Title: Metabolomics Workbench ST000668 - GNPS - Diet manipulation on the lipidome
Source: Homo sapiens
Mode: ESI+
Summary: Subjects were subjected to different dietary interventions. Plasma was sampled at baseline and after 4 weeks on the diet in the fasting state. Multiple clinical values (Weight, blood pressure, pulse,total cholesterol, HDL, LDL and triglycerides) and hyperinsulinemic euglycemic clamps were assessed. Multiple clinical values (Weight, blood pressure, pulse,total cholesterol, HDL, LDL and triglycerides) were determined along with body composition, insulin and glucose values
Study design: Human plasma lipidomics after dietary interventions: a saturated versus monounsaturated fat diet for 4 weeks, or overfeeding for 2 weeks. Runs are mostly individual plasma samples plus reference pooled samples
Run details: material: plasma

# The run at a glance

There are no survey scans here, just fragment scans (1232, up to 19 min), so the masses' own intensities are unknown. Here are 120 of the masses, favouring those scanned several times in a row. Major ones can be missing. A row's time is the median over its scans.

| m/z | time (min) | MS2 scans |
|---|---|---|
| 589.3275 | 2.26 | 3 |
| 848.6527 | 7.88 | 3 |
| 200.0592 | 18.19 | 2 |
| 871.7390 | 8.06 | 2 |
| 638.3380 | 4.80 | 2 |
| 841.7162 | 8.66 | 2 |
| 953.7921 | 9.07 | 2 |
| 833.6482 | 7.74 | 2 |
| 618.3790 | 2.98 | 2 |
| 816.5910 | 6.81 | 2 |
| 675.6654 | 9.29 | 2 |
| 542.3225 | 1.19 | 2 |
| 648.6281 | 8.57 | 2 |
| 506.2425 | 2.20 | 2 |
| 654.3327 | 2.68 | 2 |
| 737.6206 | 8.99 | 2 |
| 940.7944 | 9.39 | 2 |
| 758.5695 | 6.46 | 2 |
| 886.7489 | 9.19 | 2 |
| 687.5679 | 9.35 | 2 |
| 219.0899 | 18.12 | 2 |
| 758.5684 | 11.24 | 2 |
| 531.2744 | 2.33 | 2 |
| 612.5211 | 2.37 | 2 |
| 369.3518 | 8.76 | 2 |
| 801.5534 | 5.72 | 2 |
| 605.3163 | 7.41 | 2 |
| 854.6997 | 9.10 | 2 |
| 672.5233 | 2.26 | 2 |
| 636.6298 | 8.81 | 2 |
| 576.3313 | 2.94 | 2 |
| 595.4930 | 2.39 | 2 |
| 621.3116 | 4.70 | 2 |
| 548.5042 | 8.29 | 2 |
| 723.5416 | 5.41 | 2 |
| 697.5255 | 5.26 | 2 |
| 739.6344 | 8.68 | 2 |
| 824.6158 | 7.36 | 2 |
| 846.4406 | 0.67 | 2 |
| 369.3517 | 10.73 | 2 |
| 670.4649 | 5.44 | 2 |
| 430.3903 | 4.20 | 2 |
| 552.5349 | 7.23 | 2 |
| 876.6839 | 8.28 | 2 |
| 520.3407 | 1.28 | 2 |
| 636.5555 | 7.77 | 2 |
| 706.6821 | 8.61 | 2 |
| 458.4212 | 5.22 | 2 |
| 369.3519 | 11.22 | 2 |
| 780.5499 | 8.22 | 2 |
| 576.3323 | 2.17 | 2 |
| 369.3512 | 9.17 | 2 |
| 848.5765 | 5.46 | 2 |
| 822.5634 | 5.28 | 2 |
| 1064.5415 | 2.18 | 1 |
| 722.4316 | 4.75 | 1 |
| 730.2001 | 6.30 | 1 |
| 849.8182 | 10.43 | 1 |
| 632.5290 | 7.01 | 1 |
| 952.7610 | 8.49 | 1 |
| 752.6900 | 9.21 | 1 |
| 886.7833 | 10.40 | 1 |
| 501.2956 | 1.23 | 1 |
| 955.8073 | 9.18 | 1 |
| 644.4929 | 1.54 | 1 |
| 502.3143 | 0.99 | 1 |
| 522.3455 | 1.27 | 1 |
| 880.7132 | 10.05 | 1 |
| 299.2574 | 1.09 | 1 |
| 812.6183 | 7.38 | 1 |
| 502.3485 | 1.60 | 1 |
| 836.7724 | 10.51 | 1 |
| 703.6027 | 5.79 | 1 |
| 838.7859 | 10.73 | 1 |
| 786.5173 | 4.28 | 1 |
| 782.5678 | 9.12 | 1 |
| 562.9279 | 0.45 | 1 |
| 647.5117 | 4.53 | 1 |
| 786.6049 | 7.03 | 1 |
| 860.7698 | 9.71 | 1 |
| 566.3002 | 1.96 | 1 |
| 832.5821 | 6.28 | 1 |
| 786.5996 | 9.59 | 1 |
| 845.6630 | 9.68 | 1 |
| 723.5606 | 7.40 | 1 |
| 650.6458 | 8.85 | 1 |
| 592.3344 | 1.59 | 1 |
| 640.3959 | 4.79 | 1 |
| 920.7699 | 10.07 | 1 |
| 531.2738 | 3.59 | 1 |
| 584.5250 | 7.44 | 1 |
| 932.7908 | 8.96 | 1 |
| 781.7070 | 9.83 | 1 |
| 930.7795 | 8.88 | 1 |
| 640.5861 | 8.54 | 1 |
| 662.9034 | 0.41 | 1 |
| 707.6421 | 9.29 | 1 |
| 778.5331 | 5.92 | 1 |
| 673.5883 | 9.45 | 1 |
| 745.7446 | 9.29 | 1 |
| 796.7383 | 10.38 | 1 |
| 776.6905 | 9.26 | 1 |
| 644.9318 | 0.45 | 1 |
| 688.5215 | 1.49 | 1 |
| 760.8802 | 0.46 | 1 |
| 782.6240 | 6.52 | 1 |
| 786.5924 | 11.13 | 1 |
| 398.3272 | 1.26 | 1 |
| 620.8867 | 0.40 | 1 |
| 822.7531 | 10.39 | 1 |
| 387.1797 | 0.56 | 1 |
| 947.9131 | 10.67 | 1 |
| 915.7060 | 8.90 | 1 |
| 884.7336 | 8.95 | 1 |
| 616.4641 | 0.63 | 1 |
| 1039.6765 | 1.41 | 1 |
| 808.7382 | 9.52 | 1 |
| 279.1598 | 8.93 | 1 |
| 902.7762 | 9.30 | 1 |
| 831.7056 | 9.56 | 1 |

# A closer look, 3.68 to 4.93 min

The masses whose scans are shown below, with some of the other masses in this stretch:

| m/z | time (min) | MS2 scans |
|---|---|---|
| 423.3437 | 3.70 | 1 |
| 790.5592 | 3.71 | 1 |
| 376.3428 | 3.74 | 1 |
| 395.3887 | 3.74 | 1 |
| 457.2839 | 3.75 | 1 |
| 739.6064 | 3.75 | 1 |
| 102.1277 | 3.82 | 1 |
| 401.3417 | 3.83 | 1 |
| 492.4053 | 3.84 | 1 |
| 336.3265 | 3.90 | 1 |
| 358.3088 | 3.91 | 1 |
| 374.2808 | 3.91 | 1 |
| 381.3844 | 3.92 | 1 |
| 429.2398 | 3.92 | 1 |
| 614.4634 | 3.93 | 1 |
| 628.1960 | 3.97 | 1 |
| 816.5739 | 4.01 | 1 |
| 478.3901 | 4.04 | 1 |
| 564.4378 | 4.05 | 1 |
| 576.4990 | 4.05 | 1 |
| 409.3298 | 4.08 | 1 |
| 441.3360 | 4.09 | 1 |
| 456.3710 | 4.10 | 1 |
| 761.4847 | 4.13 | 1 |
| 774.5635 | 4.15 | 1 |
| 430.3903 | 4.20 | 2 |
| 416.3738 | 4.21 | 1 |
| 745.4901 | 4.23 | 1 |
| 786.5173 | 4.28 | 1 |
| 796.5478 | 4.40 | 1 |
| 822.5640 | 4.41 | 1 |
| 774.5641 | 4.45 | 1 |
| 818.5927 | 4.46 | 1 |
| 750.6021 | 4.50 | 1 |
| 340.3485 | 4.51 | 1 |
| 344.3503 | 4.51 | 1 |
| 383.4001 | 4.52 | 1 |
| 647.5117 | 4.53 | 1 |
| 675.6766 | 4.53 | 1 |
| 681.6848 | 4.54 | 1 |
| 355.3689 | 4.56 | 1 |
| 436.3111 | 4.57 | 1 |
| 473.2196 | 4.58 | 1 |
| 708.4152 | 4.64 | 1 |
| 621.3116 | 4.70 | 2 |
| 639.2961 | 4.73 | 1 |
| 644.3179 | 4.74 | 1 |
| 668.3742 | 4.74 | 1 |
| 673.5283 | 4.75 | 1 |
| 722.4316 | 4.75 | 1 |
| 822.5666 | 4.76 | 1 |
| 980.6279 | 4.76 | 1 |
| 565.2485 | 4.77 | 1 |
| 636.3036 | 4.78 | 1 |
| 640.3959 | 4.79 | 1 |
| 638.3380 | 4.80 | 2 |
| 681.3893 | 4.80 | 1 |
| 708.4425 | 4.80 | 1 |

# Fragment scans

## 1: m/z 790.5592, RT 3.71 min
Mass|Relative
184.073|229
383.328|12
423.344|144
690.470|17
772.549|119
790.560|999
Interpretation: Ion formula probably C42H81NO10P+. Class: Glycerophospholipids.
Assigned peaks:
184.073: C5H15NO4P+
383.328: C27H43O+
423.344: C26H47O4+
690.470: C36H69NO9P+
772.549: C42H79NO9P+
790.560: precursor

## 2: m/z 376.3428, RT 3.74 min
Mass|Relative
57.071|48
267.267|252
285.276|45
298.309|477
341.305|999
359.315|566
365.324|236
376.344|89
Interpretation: Composition C21H46NO4+; not identified further. Class: Glycerolipids.
Assigned peaks:
267.267: C18H35O+
285.276: C18H37O2+
298.309: C19H40NO+
341.305: C21H41O3+
359.315: C21H43O4+
376.344: precursor

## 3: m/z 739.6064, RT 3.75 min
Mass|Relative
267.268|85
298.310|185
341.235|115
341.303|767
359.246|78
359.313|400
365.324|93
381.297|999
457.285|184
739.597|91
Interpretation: Tentatively the lipid MG 18:0 (C21H42O4, [2M+Na]+). Another ion of the same compound would help confirm this.
Assigned peaks:
267.268: C18H35O+
341.303: C21H41O3+
359.313: C21H43O4+
739.597: precursor

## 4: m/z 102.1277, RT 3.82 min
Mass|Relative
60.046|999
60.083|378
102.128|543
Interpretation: Ion formula probably C6H16N+. This scan alone may not settle the call. Much of the strong signal is not assigned to this ion.

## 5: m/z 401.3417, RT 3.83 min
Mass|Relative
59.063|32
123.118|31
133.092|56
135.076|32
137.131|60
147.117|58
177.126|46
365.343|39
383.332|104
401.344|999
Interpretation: Likely formula C27H44O2 ([M+H]+, ion C27H45O2+).

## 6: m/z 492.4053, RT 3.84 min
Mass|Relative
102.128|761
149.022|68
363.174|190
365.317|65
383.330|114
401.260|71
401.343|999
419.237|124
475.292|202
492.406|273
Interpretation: Ion formula probably C30H54NO4+.
Assigned peaks:
365.317: C27H41+
383.330: C27H43O+
401.343: C27H45O2+
492.406: precursor

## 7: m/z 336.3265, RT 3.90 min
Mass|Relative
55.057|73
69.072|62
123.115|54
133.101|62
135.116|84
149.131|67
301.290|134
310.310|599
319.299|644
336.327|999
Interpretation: Ion formula probably C22H42NO+. This scan alone may not settle the call.
Assigned peaks:
133.101: C10H13+
135.116: C10H15+
149.131: C11H17+
301.290: C22H37+
310.310: C20H40NO+
319.299: C22H39O+
336.327: precursor

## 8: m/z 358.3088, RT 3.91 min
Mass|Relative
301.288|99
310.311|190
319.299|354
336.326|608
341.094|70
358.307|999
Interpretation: Composition C22H41NNaO+; not identified further. Another ion of the same compound would help confirm this.

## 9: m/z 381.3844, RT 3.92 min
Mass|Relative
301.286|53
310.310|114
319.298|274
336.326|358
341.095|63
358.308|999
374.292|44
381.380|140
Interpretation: Composition C24H49N2O+; not identified further. This scan alone may not settle the call. Much of the strong signal is not assigned to this ion.

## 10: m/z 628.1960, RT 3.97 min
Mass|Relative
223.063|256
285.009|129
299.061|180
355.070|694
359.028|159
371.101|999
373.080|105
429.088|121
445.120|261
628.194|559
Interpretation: Reads as siloxane background ion.

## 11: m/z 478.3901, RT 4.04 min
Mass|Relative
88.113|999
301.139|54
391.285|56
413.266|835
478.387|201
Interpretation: Ion formula probably C29H52NO4+. This scan alone may not settle the call.
Assigned peaks:
88.113: C5H14N+
391.285: C24H39O4+
478.387: precursor

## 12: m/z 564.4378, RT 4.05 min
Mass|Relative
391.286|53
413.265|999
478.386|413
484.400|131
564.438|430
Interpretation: Ranked ion formulas (unconfirmed): C30H63NO6P+ 0.18.

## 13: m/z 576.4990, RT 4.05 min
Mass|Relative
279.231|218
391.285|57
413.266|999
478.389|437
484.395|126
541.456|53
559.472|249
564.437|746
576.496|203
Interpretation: Composition C36H66NO4+; not identified further. This scan alone may not settle the call. Much of the strong signal is not assigned to this ion.

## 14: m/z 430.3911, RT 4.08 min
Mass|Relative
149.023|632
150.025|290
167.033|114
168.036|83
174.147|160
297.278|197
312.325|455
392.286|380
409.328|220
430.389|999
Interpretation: Likely formula C25H51NO4 ([M+H]+, ion C25H52NO4+).

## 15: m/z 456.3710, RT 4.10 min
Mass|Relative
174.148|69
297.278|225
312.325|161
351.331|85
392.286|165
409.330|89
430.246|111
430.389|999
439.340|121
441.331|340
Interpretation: Ion formula probably C26H50NO5+. This scan alone may not settle the call. Much of the strong signal is not assigned to this ion.

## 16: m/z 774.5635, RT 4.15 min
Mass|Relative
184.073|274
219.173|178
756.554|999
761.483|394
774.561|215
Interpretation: Tentatively the lipid PC 34:2;O (C42H80NO9P, [M+H]+).
Assigned peaks:
184.073: C5H15NO4P+
219.173: C15H23O+
756.554: C42H79NO8P+
774.561: precursor

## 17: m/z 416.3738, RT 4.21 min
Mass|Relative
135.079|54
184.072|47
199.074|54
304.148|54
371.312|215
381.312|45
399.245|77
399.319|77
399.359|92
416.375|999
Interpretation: Ion formula probably C24H50NO4+. This scan alone may not settle the call.

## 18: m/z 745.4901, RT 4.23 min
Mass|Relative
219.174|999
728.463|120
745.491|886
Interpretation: Tentatively CC(C)(C)c1cc(Cn2c(=O)n(Cc3cc(C(C)(C)C)c(O)c(C(C)(C)C)c3)c(=O)n(Cc3cc(C(C)(C)C)c(O)c(C(C)(C)C)c3)c2=O)ccc1O (C44H61N3O6, [M+NH4]+). Class: Benzene and substituted derivatives.
Assigned peaks:
219.174: C15H23O+
728.463: C44H62N3O6+
745.491: precursor
Ranked candidates for C44H61N3O6 [M+NH4]+:
CC(C)(C)c1cc(Cn2c(=O)n(Cc3cc(C(C)(C)C)c(O)c(C(C)(C)C)c3)c(=O)n(Cc3cc(C(C)(C)C)c(O)c(C(C)(C)C)c3)c2=O)ccc1O: 0.67
other: 0.33

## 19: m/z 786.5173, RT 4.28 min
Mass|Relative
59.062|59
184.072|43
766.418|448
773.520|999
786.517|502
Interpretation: Ion formula probably C46H68N5O6+. Another ion of the same compound would help confirm this. Much of the strong signal is not assigned to this ion.

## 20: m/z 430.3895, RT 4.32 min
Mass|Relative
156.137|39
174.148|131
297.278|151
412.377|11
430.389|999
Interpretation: Likely formula C25H51NO4 ([M+H]+, ion C25H52NO4+). Class: Fatty Acyls.
Assigned peaks:
156.137: C9H18NO+
174.148: C9H20NO2+
297.278: C19H37O2+
412.377: C25H50NO3+
430.389: precursor
Ranked candidates for C25H51NO4 [M+H]+:
CCCCCCCCCCCCCCCC(=O)OC(C)CN(CC(C)O)CC(C)O (in silico): 0.17
other: 0.83

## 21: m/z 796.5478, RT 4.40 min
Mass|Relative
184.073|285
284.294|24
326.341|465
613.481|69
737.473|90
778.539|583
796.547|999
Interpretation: Likely formula C44H78NO9P ([M+H]+, ion C44H79NO9P+).
Assigned peaks:
184.073: C5H15NO4P+
284.294: C18H38NO+
326.341: C21H44NO+
737.473: C41H70O9P+
778.539: C44H77NO8P+
796.547: precursor

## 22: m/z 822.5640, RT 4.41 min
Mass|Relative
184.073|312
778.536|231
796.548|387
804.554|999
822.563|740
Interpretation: Tentatively the lipid PC 38:6;O (C46H80NO9P, [M+H]+).
Assigned peaks:
184.073: C5H15NO4P+
778.536: C44H77NO8P+
796.548: C44H79NO9P+
804.554: C46H79NO8P+
822.563: precursor

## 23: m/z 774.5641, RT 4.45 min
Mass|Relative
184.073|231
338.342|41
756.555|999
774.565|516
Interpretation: Tentatively the lipid PS O-36:2 (C42H80NO9P, [M+H]+).
Assigned peaks:
184.073: C5H15NO4P+
338.342: C22H44NO+
756.555: C42H79NO8P+
774.565: precursor

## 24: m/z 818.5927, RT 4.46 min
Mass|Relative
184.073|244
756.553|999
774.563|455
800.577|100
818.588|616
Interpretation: Tentatively the lipid PC 36:2;O2 (C44H84NO10P, [M+H]+).
Assigned peaks:
184.073: C5H15NO4P+
756.553: C42H79NO8P+
774.563: C42H81NO9P+
800.577: C44H83NO9P+
818.588: precursor

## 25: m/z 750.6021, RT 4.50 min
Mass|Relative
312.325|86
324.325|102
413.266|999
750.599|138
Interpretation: Ranked ion formulas (unconfirmed): C41H85NO8P+ 0.56; C48H80NO5+ 0.42. If right, neutral C41H84NO8P, [M+H]+. If C41H85NO8P+: assigned product ions: 413.266 C19H42O7P+, 324.325 C21H42NO+, 312.325 C20H42NO+.

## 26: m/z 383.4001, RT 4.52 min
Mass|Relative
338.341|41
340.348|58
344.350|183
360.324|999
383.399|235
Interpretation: Ion formula probably C24H51N2O+. This scan alone may not settle the call. Much of the strong signal is not assigned to this ion.

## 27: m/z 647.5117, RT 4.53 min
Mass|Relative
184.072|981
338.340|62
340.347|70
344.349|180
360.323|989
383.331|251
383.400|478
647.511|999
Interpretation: sphingomyelin; SM 30:1;O2; C35H71N2O6P; [M+H]+. Only the total of carbons and double bonds is known.
Assigned peaks:
184.072: C5H15NO4P+
338.340: C22H44NO+
383.400: C24H51N2O+
647.511: precursor

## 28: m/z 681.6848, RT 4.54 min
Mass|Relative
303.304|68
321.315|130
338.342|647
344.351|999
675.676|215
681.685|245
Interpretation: Ranked ion formulas (unconfirmed): C43H89N2O3+ 0.66. If right, neutral C43H88N2O3, [M+H]+. If C43H89N2O3+: assigned ions: 344.351 C21H46NO2+, 338.342 C22H44NO+, 321.315 C22H41O+, 303.304 C22H39+.

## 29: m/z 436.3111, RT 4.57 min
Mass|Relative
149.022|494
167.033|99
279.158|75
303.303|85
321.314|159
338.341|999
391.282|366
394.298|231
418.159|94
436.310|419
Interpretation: Ion formula probably C29H43NP+. Possibly formed in the source. Much of the strong signal is not assigned to this ion.

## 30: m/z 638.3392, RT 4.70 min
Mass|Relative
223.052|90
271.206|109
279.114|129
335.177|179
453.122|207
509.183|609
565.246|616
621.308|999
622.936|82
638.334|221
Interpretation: Ion formula probably C33H54NO7P2+.
Assigned peaks:
223.052: C11H12O3P+
271.206: C19H27O+
453.122: C21H27O7P2+
509.183: C25H35O7P2+
565.246: C29H43O7P2+
621.308: C33H51O7P2+
638.334: precursor
Ranked candidates for C33H50O7P2 [M+NH4]+:
CC(C)(C)c1ccc(OP2OCC3(CO2)COP(=O)(Oc2ccc(C(C)(C)C)cc2C(C)(C)C)OC3)c(C(C)(C)C)c1: 0.39
other: 0.61

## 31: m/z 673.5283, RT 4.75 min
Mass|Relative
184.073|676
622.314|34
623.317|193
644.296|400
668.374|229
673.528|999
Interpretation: [M+H]+ of SM 32:2;O2, C37H73N2O6P (rule-based lipid annotation). Only the total of carbons and double bonds is known.
Assigned peaks:
184.073: C5H15NO4P+
673.528: precursor

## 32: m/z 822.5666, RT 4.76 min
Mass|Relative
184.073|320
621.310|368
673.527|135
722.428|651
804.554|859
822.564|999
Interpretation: Likely the lipid PC 38:6;O (C46H80NO9P, [M+H]+). This scan alone may not settle the call.
Assigned peaks:
184.073: C5H15NO4P+
804.554: C46H79NO8P+
822.564: precursor

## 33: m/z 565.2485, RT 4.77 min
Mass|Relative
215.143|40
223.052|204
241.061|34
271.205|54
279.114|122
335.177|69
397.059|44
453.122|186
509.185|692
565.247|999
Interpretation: Ion formula probably C29H43O7P2+.
Assigned peaks:
215.143: C15H19O+
223.052: C11H12O3P+
241.061: C11H14O4P+
271.205: C19H27O+
397.059: C17H19O7P2+
453.122: C21H27O7P2+
509.185: C25H35O7P2+
565.247: precursor

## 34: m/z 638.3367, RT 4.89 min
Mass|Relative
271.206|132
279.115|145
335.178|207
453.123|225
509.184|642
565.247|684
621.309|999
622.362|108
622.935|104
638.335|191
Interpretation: Ion formula probably C33H54NO7P2+.
Assigned peaks:
271.206: C19H27O+
453.123: C21H27O7P2+
509.184: C25H35O7P2+
565.247: C29H43O7P2+
621.309: C33H51O7P2+
638.335: precursor
Ranked candidates for C33H50O7P2 [M+NH4]+:
CC(C)(C)c1ccc(OP2OCC3(CO2)COP(=O)(Oc2ccc(C(C)(C)C)cc2C(C)(C)C)OC3)c(C(C)(C)C)c1: 0.39
other: 0.61

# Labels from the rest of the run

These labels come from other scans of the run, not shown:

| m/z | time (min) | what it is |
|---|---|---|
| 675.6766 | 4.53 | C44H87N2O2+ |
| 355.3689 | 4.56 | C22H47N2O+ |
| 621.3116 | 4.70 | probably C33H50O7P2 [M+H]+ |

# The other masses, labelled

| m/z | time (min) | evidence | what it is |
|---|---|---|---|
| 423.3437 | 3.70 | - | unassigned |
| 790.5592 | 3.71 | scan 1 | tentatively C42H81NO10P+ |
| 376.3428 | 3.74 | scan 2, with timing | probably [M+NH4]+ of the molecule that gives 739.6064 (tentatively MG 18:0) |
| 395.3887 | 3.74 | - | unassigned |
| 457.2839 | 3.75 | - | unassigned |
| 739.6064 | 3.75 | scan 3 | tentatively MG 18:0, C21H42O4 [2M+Na]+ |
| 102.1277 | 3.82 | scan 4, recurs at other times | tentatively C6H16N+ (the spectrum may be mixed) (perhaps background, or a peak's tail) |
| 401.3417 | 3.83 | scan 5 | probably C27H44O2 [M+H]+ |
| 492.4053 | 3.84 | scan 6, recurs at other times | tentatively C30H54NO4+ (perhaps background, or a peak's tail) |
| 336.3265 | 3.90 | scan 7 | tentatively C22H42NO+ |
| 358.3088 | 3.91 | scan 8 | probably C22H41NNaO+ |
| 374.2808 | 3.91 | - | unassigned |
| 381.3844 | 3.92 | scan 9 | probably C24H49N2O+ (the spectrum may be mixed) |
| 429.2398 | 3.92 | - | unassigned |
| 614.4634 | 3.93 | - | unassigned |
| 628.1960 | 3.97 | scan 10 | probably a siloxane background ion |
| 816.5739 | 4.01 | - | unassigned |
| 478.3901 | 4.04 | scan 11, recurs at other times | tentatively C29H52NO4+ (perhaps background, or a peak's tail) |
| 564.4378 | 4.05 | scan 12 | unassigned |
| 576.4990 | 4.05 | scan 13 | probably C36H66NO4+ (the spectrum may be mixed) |
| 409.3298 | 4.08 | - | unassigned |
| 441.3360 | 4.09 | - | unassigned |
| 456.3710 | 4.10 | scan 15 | tentatively C26H50NO5+ (the spectrum may be mixed) |
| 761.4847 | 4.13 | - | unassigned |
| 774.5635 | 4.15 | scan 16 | tentatively PC 34:2;O, C42H80NO9P [M+H]+ |
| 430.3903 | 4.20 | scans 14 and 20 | probably C25H51NO4 [M+H]+ |
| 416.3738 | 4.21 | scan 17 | tentatively C24H50NO4+ |
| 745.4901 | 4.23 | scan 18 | tentatively CC(C)(C)c1cc(Cn2c(=O)n(Cc3cc(C(C)(C)C)c(O)c(C(C)(C)C)c3)c(=O)n(Cc3cc(C(C)(C)C)c(O)c(C(C)(C)C)c3)c2=O)ccc1O, C44H61N3O6 [M+NH4]+, usually a lab contaminant |
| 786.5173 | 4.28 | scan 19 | tentatively C46H68N5O6+ (the spectrum may be mixed) |
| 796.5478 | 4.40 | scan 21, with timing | probably C44H78NO9P [M+H]+, though it may just be [M+Na]+ of the molecule that gives 774.5641 (tentatively PS O-36:2) |
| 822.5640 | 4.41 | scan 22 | tentatively PC 38:6;O, C46H80NO9P [M+H]+ |
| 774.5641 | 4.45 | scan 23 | tentatively PS O-36:2, C42H80NO9P [M+H]+ |
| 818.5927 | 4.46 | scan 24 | tentatively PC 36:2;O2, C44H84NO10P [M+H]+ |
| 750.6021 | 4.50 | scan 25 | unassigned |
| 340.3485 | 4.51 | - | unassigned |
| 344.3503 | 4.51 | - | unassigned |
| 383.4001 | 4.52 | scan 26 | tentatively C24H51N2O+ (the spectrum may be mixed) |
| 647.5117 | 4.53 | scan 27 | SM 30:1;O2, C35H71N2O6P [M+H]+ |
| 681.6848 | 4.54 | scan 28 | unassigned |
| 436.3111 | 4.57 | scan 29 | tentatively C29H43NP+ (the spectrum may be mixed) |
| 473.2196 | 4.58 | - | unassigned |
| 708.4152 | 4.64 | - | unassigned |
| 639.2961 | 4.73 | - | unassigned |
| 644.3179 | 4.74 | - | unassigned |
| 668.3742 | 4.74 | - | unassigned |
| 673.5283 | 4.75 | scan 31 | SM 32:2;O2, C37H73N2O6P [M+H]+ |
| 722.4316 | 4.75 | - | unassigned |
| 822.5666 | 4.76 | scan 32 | likely PC 38:6;O, C46H80NO9P [M+H]+ |
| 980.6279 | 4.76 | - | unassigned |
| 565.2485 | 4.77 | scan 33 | tentatively C29H43O7P2+ |
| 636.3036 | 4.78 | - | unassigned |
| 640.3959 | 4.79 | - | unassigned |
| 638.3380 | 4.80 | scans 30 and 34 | tentatively C33H54NO7P2+ |
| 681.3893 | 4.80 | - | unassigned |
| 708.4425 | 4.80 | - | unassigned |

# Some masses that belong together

- At 3.75 min, 2 masses probably come from one molecule, tentatively MG 18:0 (C21H42O4): 739.6064 [2M+Na]+ and 376.3428 [M+NH4]+.